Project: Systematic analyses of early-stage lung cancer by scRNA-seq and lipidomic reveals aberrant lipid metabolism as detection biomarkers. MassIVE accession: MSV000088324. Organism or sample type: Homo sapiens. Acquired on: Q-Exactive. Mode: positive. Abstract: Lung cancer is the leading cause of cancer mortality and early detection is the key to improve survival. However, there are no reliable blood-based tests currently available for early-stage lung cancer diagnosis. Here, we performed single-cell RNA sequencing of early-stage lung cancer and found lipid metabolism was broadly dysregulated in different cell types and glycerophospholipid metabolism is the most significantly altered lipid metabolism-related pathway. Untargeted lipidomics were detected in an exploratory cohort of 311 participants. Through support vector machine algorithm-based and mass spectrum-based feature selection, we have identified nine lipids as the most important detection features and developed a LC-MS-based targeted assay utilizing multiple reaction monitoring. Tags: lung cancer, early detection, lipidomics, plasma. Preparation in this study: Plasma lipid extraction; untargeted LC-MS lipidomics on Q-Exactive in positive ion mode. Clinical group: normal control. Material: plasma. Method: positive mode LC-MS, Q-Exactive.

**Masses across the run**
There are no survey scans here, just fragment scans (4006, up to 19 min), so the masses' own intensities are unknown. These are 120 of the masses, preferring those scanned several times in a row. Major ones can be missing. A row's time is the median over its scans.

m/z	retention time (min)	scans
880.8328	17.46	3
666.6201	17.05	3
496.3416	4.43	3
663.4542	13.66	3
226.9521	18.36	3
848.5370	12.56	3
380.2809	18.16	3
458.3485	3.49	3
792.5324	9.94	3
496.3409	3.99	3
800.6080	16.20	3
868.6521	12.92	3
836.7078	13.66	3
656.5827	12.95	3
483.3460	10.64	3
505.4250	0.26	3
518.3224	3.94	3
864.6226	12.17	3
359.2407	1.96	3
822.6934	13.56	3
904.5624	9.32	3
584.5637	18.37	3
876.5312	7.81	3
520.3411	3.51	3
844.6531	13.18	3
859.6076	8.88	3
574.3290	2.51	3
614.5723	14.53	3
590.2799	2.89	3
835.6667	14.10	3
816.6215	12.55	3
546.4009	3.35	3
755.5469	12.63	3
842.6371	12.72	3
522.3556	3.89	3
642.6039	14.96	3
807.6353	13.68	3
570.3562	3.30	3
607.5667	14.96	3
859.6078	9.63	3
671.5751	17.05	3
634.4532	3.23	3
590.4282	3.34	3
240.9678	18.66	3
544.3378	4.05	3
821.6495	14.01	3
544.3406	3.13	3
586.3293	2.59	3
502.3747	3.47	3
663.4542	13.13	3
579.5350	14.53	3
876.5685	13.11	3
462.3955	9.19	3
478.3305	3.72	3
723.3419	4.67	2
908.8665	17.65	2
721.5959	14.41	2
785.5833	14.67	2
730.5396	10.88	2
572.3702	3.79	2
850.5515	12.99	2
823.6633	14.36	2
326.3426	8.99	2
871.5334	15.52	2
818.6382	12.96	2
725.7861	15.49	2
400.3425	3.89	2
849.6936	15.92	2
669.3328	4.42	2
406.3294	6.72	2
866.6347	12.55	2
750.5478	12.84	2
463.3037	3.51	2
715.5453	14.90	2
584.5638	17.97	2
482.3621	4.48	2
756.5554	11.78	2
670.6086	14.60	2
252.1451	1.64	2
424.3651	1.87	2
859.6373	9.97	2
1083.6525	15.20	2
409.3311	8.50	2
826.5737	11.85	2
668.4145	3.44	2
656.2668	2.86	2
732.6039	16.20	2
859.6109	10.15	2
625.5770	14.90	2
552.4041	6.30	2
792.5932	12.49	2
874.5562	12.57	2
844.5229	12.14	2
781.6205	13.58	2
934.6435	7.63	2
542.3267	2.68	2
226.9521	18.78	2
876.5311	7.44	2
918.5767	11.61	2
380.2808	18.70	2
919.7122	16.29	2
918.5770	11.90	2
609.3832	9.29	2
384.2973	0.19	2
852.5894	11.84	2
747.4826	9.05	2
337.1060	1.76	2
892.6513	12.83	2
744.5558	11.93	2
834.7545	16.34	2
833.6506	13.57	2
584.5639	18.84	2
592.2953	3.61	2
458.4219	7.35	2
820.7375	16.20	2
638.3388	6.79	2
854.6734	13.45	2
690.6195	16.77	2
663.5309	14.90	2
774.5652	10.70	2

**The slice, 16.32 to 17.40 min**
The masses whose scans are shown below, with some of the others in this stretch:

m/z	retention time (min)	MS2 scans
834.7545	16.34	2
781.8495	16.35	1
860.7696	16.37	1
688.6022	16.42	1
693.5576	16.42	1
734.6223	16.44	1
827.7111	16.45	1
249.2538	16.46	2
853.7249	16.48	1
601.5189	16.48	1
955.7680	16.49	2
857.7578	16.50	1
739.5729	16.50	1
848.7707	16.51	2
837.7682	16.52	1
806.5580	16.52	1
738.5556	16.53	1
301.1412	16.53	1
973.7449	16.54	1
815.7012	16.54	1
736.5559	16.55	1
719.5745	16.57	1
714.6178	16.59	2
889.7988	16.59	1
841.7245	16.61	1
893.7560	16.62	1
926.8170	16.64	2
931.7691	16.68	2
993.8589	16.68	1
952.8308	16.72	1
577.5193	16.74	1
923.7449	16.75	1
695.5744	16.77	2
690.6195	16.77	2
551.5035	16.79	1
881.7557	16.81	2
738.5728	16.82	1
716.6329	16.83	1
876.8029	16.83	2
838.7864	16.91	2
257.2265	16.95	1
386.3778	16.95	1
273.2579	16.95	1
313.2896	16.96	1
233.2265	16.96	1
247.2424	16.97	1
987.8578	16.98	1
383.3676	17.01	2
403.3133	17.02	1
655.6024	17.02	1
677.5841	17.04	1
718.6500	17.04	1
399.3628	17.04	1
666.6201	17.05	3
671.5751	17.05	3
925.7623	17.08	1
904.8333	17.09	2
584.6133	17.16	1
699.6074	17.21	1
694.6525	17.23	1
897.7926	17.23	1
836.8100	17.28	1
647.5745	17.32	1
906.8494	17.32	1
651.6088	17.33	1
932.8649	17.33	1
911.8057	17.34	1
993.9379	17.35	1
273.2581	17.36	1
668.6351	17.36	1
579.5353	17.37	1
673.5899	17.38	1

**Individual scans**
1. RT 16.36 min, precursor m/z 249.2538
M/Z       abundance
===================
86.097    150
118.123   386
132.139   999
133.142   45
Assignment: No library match. No formula scored well. Fragments with one fitting formula: 132.139 C7H18NO+, 118.123 C6H16NO+.

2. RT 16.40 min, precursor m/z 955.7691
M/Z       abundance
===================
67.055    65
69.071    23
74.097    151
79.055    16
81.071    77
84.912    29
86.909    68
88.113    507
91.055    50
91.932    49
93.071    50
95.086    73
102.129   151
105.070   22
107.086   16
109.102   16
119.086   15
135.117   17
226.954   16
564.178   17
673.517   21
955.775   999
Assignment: Best ion formula, uncertain: C61H104NaO6+.

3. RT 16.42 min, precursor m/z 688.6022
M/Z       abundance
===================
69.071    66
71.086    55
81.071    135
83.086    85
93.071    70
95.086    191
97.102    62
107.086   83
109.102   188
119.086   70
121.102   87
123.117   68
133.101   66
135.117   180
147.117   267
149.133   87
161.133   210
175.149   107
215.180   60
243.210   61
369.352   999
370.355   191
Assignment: [M+NH4]+ of CE 20:5, C47H74O2 (rule-based lipid annotation). The chain is known only by its carbons and double bonds.
Peaks: 369.352 C27H45+; 243.210 C18H27+; 215.180 C16H23+; 175.149 C13H19+; 161.133 C12H17+; 149.133 C11H17+; 147.117 C11H15+; 135.117 C10H15+; 133.101 C10H13+; 123.117 C9H15+; 121.102 C9H13+; 119.086 C9H11+; 109.102 C8H13+; 107.086 C8H11+; 97.102 C7H13+; 95.086 C7H11+; 93.071 C7H9+; 83.086 C6H11+; 81.071 C6H9+; 71.086 C5H11+; 69.071 C5H9+

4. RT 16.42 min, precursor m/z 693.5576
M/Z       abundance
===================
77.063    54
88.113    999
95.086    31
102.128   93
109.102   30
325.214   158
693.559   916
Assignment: Elutes with scan 3, and the two masses fit one molecule, C47H74O2, as [M+NH4]+ there and [M+Na]+ here. That would make the ion C47H74NaO2+.

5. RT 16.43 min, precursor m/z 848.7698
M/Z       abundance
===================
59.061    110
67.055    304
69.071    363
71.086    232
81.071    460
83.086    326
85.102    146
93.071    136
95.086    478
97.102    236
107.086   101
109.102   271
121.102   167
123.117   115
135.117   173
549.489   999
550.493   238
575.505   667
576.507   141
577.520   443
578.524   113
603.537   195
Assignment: triacylglycerol; TG 50:2; C53H98O6; [M+NH4]+.
Peaks: 603.537 C39H71O4+; 577.520 C37H69O4+; 575.505 C37H67O4+; 549.489 C35H65O4+; 135.117 C10H15+; 123.117 C9H15+; 121.102 C9H13+; 109.102 C8H13+; 107.086 C8H11+; 97.102 C7H13+; 95.086 C7H11+; 93.071 C7H9+; 85.102 C6H13+; 83.086 C6H11+; 81.071 C6H9+; 71.086 C5H11+; 69.071 C5H9+; 67.055 C5H7+

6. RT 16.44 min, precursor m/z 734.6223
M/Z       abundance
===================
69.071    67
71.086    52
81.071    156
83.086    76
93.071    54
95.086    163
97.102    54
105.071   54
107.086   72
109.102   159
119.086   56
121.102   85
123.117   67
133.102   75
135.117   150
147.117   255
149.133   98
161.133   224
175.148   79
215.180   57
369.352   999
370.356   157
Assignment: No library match. No formula scored well. Fragments with one fitting formula: 149.133 C11H17+, 147.117 C11H15+, 135.117 C10H15+, 133.102 C10H13+, 123.117 C9H15+, 121.102 C9H13+, 119.086 C9H11+, 109.102 C8H13+, 107.086 C8H11+, 105.071 C8H9+, 97.102 C7H13+, 95.086 C7H11+, 93.071 C7H9+, 83.086 C6H11+, 81.071 C6H9+, 71.086 C5H11+, 69.071 C5H9+.

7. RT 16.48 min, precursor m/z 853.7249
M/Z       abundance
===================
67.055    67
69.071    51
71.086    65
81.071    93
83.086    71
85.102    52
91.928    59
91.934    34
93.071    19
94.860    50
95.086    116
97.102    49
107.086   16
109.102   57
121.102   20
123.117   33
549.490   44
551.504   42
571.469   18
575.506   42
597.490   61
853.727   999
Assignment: Elutes with scan 5, and the two masses fit one molecule, C53H98O6, as [M+NH4]+ there and [M+Na]+ here. So this ion is probably C53H98NaO6+.
Peaks: 853.727 C53H98NaO6+ precursor; 597.490 C37H66NaO4+; 571.469 C35H64NaO4+; 123.117 C9H15+; 121.102 C9H13+; 109.102 C8H13+; 107.086 C8H11+; 97.102 C7H13+; 95.086 C7H11+; 93.071 C7H9+; 85.102 C6H13+; 83.086 C6H11+; 81.071 C6H9+; 71.086 C5H11+; 69.071 C5H9+; 67.055 C5H7+

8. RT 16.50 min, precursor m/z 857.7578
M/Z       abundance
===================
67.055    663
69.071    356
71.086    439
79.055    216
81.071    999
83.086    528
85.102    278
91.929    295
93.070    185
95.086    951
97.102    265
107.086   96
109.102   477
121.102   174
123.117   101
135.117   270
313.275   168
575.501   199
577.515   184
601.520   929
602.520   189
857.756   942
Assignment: Likely formula C55H100O6 ([M+H]+, ion C55H101O6+). (p = 0.83).
Peaks: 857.756 C55H101O6+ precursor; 601.520 C39H69O4+; 313.275 C19H37O3+; 135.117 C10H15+; 123.117 C9H15+; 121.102 C9H13+; 109.102 C8H13+; 107.086 C8H11+; 97.102 C7H13+; 95.086 C7H11+; 93.070 C7H9+; 85.102 C6H13+; 83.086 C6H11+; 81.071 C6H9+; 79.055 C6H7+; 71.086 C5H11+; 69.071 C5H9+; 67.055 C5H7+

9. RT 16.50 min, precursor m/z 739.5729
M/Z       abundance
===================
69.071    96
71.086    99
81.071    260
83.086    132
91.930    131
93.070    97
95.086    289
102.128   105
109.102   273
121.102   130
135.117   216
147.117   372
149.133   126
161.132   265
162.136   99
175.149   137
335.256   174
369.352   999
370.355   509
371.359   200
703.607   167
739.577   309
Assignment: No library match. No formula scored well. Fragments with one fitting formula: 147.117 C11H15+, 135.117 C10H15+, 121.102 C9H13+, 109.102 C8H13+, 102.128 C6H16N+, 95.086 C7H11+, 93.070 C7H9+, 83.086 C6H11+, 81.071 C6H9+, 71.086 C5H11+, 69.071 C5H9+.

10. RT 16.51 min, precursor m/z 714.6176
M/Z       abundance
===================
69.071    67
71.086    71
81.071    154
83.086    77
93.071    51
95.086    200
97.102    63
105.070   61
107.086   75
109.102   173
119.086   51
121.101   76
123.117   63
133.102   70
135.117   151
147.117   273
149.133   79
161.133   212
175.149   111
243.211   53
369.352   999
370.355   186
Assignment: Level 3: CE 22:6 | C49H76O2 | [M+NH4]+.
Peaks: 369.352 C27H45+; 243.211 C18H27+; 175.149 C13H19+; 161.133 C12H17+; 149.133 C11H17+; 147.117 C11H15+; 135.117 C10H15+; 133.102 C10H13+; 123.117 C9H15+; 121.101 C9H13+; 119.086 C9H11+; 109.102 C8H13+; 107.086 C8H11+; 105.070 C8H9+; 97.102 C7H13+; 95.086 C7H11+; 93.071 C7H9+; 83.086 C6H11+; 81.071 C6H9+; 71.086 C5H11+; 69.071 C5H9+

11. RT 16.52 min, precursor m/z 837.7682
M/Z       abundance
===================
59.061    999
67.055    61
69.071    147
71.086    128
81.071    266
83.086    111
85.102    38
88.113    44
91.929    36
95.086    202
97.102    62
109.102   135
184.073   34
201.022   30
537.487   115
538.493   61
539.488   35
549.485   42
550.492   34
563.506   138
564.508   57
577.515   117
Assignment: Best ion formula, uncertain: C52H102NO6+. (p = 0.88) Class: Glycerolipids. The selected precursor is its M+1 isotope peak.

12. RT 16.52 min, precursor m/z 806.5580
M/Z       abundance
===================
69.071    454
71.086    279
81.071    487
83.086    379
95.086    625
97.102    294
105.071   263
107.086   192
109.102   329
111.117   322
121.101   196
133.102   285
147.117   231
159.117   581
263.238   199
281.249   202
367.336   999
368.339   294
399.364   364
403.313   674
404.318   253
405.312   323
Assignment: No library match. No formula scored well. Fragments with one fitting formula: 133.102 C10H13+, 121.101 C9H13+, 111.117 C8H15+, 109.102 C8H13+, 107.086 C8H11+, 105.071 C8H9+, 97.102 C7H13+, 95.086 C7H11+, 83.086 C6H11+, 81.071 C6H9+, 71.086 C5H11+, 69.071 C5H9+.

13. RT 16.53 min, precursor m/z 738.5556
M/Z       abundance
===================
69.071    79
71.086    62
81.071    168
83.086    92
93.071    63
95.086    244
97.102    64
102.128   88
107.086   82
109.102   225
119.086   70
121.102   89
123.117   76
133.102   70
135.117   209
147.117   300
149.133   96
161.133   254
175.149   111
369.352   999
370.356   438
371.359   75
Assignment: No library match. No formula scored well. Fragments with one fitting formula: 149.133 C11H17+, 147.117 C11H15+, 135.117 C10H15+, 133.102 C10H13+, 123.117 C9H15+, 121.102 C9H13+, 119.086 C9H11+, 109.102 C8H13+, 107.086 C8H11+, 102.128 C6H16N+, 97.102 C7H13+, 95.086 C7H11+, 93.071 C7H9+, 83.086 C6H11+, 81.071 C6H9+, 71.086 C5H11+, 69.071 C5H9+.

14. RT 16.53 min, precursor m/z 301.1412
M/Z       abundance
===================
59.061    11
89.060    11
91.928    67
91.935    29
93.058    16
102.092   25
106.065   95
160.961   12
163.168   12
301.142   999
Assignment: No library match. No formula scored well. Fragments with one fitting formula: 106.065 C7H8N+, 89.060 C4H9O2+, 59.061 C2H7N2+.

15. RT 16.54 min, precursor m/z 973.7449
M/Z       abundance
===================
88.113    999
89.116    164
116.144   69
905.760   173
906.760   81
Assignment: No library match. No formula scored well. Fragments with one fitting formula: 116.144 C7H18N+, 88.113 C5H14N+.

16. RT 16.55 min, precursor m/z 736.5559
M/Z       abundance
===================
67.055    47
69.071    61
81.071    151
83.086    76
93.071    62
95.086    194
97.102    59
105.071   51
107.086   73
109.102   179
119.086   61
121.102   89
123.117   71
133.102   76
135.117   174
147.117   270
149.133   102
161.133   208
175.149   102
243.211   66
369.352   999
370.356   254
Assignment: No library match. No formula scored well. Fragments with one fitting formula: 149.133 C11H17+, 147.117 C11H15+, 135.117 C10H15+, 133.102 C10H13+, 123.117 C9H15+, 121.102 C9H13+, 119.086 C9H11+, 109.102 C8H13+, 107.086 C8H11+, 105.071 C8H9+, 97.102 C7H13+, 95.086 C7H11+, 93.071 C7H9+, 83.086 C6H11+, 81.071 C6H9+, 69.071 C5H9+.

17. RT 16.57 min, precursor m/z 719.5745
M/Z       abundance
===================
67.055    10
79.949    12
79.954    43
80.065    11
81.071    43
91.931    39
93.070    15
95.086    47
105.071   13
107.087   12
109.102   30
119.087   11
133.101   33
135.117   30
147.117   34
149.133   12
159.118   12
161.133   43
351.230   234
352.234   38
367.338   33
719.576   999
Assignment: Elutes with scan 10, and together they fit one molecule, C49H76O2, as [M+NH4]+ there and [M+Na]+ here. Tentatively the lipid CE 22:6 (C49H76O2, [M+Na]+). (p = 0.69).
Peaks: 719.576 C49H76NaO2+ precursor; 351.230 C22H32NaO2+; 161.133 C12H17+; 159.118 C12H15+; 149.133 C11H17+; 147.117 C11H15+; 135.117 C10H15+; 133.101 C10H13+; 119.087 C9H11+; 109.102 C8H13+; 107.087 C8H11+; 105.071 C8H9+; 95.086 C7H11+; 93.070 C7H9+; 81.071 C6H9+; 67.055 C5H7+

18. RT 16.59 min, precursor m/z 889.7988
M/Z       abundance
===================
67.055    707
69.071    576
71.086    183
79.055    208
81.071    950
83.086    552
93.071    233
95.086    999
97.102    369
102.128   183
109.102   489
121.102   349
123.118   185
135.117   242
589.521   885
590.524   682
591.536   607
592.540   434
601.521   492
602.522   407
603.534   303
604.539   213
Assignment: Ion formula C56H106NO6+; adduct and structure open. (p = 0.97) Class: Glycerolipids. The selected precursor is its M+1 isotope peak.

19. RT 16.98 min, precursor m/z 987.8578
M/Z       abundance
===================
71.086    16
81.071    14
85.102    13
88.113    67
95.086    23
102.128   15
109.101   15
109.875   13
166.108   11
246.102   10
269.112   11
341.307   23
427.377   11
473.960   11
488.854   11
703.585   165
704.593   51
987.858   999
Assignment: Likely formula C30H58O4 ([2M+Na]+, ion C60H116NaO8+). (p = 0.91). Class: Fatty Acyls. This ion alone may not settle the call.
Peaks: 987.858 C60H116NaO8+ precursor; 703.585 C42H80NaO6+; 427.377 C26H51O4+; 341.307 C21H41O3+; 109.101 C8H13+; 95.086 C7H11+; 85.102 C6H13+; 81.071 C6H9+; 71.086 C5H11+

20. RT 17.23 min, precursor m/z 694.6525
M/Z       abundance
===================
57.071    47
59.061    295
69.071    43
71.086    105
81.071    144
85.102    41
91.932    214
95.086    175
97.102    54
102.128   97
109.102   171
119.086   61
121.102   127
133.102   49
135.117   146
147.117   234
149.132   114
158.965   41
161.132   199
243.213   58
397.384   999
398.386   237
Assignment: Ion formula C47H84NO2+; adduct and structure open. (p = 1.00). Class: Steroids and steroid derivatives.
Peaks: 397.384 C29H49+; 243.213 C18H27+; 161.132 C12H17+; 149.132 C11H17+; 147.117 C11H15+; 135.117 C10H15+; 133.102 C10H13+; 121.102 C9H13+; 119.086 C9H11+; 109.102 C8H13+; 97.102 C7H13+; 95.086 C7H11+; 85.102 C6H13+; 81.071 C6H9+; 71.086 C5H11+; 69.071 C5H9+; 57.071 C4H9+

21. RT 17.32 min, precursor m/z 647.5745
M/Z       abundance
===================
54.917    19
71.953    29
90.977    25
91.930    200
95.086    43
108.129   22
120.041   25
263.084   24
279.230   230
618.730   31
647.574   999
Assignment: Ion formula C43H76NaO2+; adduct and structure open. This scan alone may not settle the call.

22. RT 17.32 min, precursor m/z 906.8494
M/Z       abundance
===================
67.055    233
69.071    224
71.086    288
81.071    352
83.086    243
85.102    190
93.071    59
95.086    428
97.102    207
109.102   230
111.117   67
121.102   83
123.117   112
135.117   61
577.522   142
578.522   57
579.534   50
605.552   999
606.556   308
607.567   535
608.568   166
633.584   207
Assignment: [M+NH4]+ of TG 54:1, C57H108O6 (rule-based lipid annotation).
Peaks: 633.584 C41H77O4+; 607.567 C39H75O4+; 605.552 C39H73O4+; 579.534 C37H71O4+; 577.522 C37H69O4+; 135.117 C10H15+; 123.117 C9H15+; 121.102 C9H13+; 111.117 C8H15+; 109.102 C8H13+; 97.102 C7H13+; 95.086 C7H11+; 93.071 C7H9+; 85.102 C6H13+; 83.086 C6H11+; 81.071 C6H9+; 71.086 C5H11+; 69.071 C5H9+; 67.055 C5H7+

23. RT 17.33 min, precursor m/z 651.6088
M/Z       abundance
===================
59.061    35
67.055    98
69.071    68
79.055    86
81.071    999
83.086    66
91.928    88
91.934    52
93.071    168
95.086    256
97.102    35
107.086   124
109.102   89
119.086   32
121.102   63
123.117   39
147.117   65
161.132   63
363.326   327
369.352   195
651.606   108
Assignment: Tentatively the lipid CE 18:1 (C45H78O2, [M+H]+). (p = 0.58).
Peaks: 651.606 C45H79O2+ precursor; 369.352 C27H45+; 363.326 C24H43O2+; 161.132 C12H17+; 147.117 C11H15+; 121.102 C9H13+; 109.102 C8H13+; 107.086 C8H11+; 95.086 C7H11+; 93.071 C7H9+; 83.086 C6H11+; 81.071 C6H9+; 79.055 C6H7+; 69.071 C5H9+; 67.055 C5H7+

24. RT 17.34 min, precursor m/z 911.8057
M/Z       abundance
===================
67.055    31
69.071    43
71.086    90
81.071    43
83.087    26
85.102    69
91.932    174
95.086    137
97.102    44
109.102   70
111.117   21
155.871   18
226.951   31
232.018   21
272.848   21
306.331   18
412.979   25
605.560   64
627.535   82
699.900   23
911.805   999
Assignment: Elutes with scan 22, and the two masses fit one molecule, C57H108O6, as [M+NH4]+ there and [M+Na]+ here. The ion is then C57H108NaO6+.
Peaks: 911.805 C57H108NaO6+ precursor; 627.535 C39H72NaO4+; 111.117 C8H15+; 109.102 C8H13+; 97.102 C7H13+; 95.086 C7H11+; 85.102 C6H13+; 83.087 C6H11+; 81.071 C6H9+; 71.086 C5H11+; 69.071 C5H9+; 67.055 C5H7+

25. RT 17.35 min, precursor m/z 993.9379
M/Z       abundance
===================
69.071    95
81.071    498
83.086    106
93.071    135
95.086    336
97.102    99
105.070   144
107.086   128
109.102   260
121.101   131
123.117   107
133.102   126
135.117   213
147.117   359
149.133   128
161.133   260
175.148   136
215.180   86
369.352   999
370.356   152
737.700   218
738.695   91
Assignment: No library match. No formula scored well. Fragments with one fitting formula: 149.133 C11H17+, 135.117 C10H15+, 133.102 C10H13+, 123.117 C9H15+, 121.101 C9H13+, 109.102 C8H13+, 107.086 C8H11+, 105.070 C8H9+, 97.102 C7H13+, 95.086 C7H11+, 93.071 C7H9+, 83.086 C6H11+, 81.071 C6H9+, 69.071 C5H9+.

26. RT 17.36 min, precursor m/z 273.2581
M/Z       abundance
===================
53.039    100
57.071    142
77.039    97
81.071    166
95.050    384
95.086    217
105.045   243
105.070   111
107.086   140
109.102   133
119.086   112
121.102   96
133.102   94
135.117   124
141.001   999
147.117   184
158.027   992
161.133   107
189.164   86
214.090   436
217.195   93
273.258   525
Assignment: Best ion formula, uncertain: C20H33+. Much of the strong signal is not assigned to this ion.

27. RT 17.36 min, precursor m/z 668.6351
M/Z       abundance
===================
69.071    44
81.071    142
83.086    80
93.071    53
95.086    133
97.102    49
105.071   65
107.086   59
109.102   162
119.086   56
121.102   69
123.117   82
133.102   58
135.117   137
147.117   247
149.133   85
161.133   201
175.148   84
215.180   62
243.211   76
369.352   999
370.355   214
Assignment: Appears at about the same time as scan 23, and the two masses fit one molecule, C45H78O2, as [M+H]+ there and [M+NH4]+ here. Lipid: CE 18:1 (C45H78O2, [M+NH4]+).
Peaks: 369.352 C27H45+; 243.211 C18H27+; 215.180 C16H23+; 175.148 C13H19+; 161.133 C12H17+; 149.133 C11H17+; 147.117 C11H15+; 135.117 C10H15+; 133.102 C10H13+; 123.117 C9H15+; 121.102 C9H13+; 119.086 C9H11+; 109.102 C8H13+; 107.086 C8H11+; 105.071 C8H9+; 97.102 C7H13+; 95.086 C7H11+; 93.071 C7H9+; 83.086 C6H11+; 81.071 C6H9+; 69.071 C5H9+

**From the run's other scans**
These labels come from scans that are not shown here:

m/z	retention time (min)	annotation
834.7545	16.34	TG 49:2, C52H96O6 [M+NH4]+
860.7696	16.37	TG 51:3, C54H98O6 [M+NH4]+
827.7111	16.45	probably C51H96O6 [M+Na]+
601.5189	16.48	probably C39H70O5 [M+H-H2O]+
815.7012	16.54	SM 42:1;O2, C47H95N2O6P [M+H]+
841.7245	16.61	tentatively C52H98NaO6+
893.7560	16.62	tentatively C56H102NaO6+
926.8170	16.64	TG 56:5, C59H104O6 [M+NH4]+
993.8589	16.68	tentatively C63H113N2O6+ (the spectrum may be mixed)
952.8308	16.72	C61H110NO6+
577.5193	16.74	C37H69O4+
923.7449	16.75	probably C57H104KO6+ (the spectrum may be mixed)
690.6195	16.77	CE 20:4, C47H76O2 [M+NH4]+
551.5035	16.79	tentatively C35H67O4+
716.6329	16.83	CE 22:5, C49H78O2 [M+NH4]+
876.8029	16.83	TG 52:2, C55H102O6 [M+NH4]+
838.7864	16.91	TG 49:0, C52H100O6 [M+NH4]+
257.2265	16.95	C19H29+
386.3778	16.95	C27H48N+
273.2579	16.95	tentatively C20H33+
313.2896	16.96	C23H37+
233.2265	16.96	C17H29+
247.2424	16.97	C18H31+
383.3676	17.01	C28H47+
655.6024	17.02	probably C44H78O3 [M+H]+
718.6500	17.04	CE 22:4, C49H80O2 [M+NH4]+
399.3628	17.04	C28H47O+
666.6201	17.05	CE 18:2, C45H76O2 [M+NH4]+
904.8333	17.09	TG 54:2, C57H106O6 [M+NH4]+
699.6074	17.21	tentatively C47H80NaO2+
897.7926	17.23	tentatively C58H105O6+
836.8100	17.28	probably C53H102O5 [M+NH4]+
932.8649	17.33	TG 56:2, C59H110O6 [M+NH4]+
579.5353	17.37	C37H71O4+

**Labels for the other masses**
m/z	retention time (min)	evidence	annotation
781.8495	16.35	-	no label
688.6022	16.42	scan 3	CE 20:5, C47H74O2 [M+NH4]+
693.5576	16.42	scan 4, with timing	probably [M+Na]+ of the molecule that gives 688.6022 (CE 20:5)
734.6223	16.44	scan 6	no label
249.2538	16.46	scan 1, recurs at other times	no label (perhaps background, or a peak's tail)
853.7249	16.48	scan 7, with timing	probably [M+Na]+ of the molecule that gives 848.7707 (TG 50:2)
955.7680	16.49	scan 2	tentatively C61H104NaO6+
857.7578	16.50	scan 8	probably C55H100O6 [M+H]+
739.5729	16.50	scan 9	no label
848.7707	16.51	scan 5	TG 50:2, C53H98O6 [M+NH4]+
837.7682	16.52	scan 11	perhaps an isotope peak of C52H102NO6+
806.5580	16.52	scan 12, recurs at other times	no label (perhaps background, or a peak's tail)
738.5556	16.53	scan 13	no label
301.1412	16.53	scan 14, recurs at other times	no label (perhaps background, or a peak's tail)
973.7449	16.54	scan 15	no label
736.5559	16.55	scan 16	no label
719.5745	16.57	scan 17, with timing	probably [M+Na]+ of the molecule that gives 714.6178 (CE 22:6)
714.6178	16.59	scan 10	CE 22:6, C49H76O2 [M+NH4]+
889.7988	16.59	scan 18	perhaps an isotope peak of C56H106NO6+
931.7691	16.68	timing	probably [M+Na]+ of the molecule that gives 926.8170 (TG 56:5)
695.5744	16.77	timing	probably [M+Na]+ of the molecule that gives 690.6195 (CE 20:4)
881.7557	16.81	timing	probably [M+Na]+ of the molecule that gives 876.8029 (TG 52:2)
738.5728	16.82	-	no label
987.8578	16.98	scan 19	probably C30H58O4 [2M+Na]+
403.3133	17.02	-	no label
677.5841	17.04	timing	probably [M+Na]+ of the molecule that gives 655.6024 (C44H78O3)
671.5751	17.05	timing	probably [M+Na]+ of the molecule that gives 666.6201 (CE 18:2)
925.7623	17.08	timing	probably [M+K]+ of the molecule that gives 904.8333 (TG 54:2)
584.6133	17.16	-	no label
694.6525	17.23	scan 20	C47H84NO2+
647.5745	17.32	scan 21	probably C43H76NaO2+
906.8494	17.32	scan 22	TG 54:1, C57H108O6 [M+NH4]+
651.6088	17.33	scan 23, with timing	probably [M+H]+ of the molecule that gives 668.6351 (CE 18:1)
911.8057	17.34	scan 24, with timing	probably [M+Na]+ of the molecule that gives 906.8494 (TG 54:1)
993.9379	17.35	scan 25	no label
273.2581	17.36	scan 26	tentatively C20H33+ (the spectrum may be mixed)
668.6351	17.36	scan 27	CE 18:1, C45H78O2 [M+NH4]+
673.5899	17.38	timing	probably [M+Na]+ of the molecule that gives 668.6351 (CE 18:1)

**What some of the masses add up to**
- At 16.42 min, 2 masses probably come from one molecule, CE 20:5 (C47H74O2): 688.6022 [M+NH4]+ and 693.5576 [M+Na]+.
- At 16.51 min, 2 masses probably come from one molecule, TG 50:2 (C53H98O6): 848.7707 [M+NH4]+ and 853.7249 [M+Na]+.
- At 16.59 min, 2 masses probably come from one molecule, CE 22:6 (C49H76O2): 714.6178 [M+NH4]+ and 719.5745 [M+Na]+.
- At 16.64 min, 2 masses probably come from one molecule, TG 56:5 (C59H104O6): 926.8170 [M+NH4]+ and 931.7691 [M+Na]+.
- At 16.77 min, 2 masses probably come from one molecule, CE 20:4 (C47H76O2): 690.6195 [M+NH4]+ and 695.5744 [M+Na]+.
- At 16.83 min, 2 masses probably come from one molecule, TG 52:2 (C55H102O6): 876.8029 [M+NH4]+ and 881.7557 [M+Na]+.
- At 17.02 min, 2 masses probably come from one molecule, C44H78O3: 655.6024 [M+H]+ and 677.5841 [M+Na]+.
- At 17.05 min, 2 masses probably come from one molecule, CE 18:2 (C45H76O2): 666.6201 [M+NH4]+ and 671.5751 [M+Na]+.
- At 17.09 min, 2 masses probably come from one molecule, TG 54:2 (C57H106O6): 904.8333 [M+NH4]+ and 925.7623 [M+K]+.
- At 17.32 min, 2 masses probably come from one molecule, TG 54:1 (C57H108O6): 906.8494 [M+NH4]+ and 911.8057 [M+Na]+.
- At 17.36 min, 3 masses probably come from one molecule, CE 18:1 (C45H78O2): 668.6351 [M+NH4]+, 651.6088 [M+H]+ and 673.5899 [M+Na]+.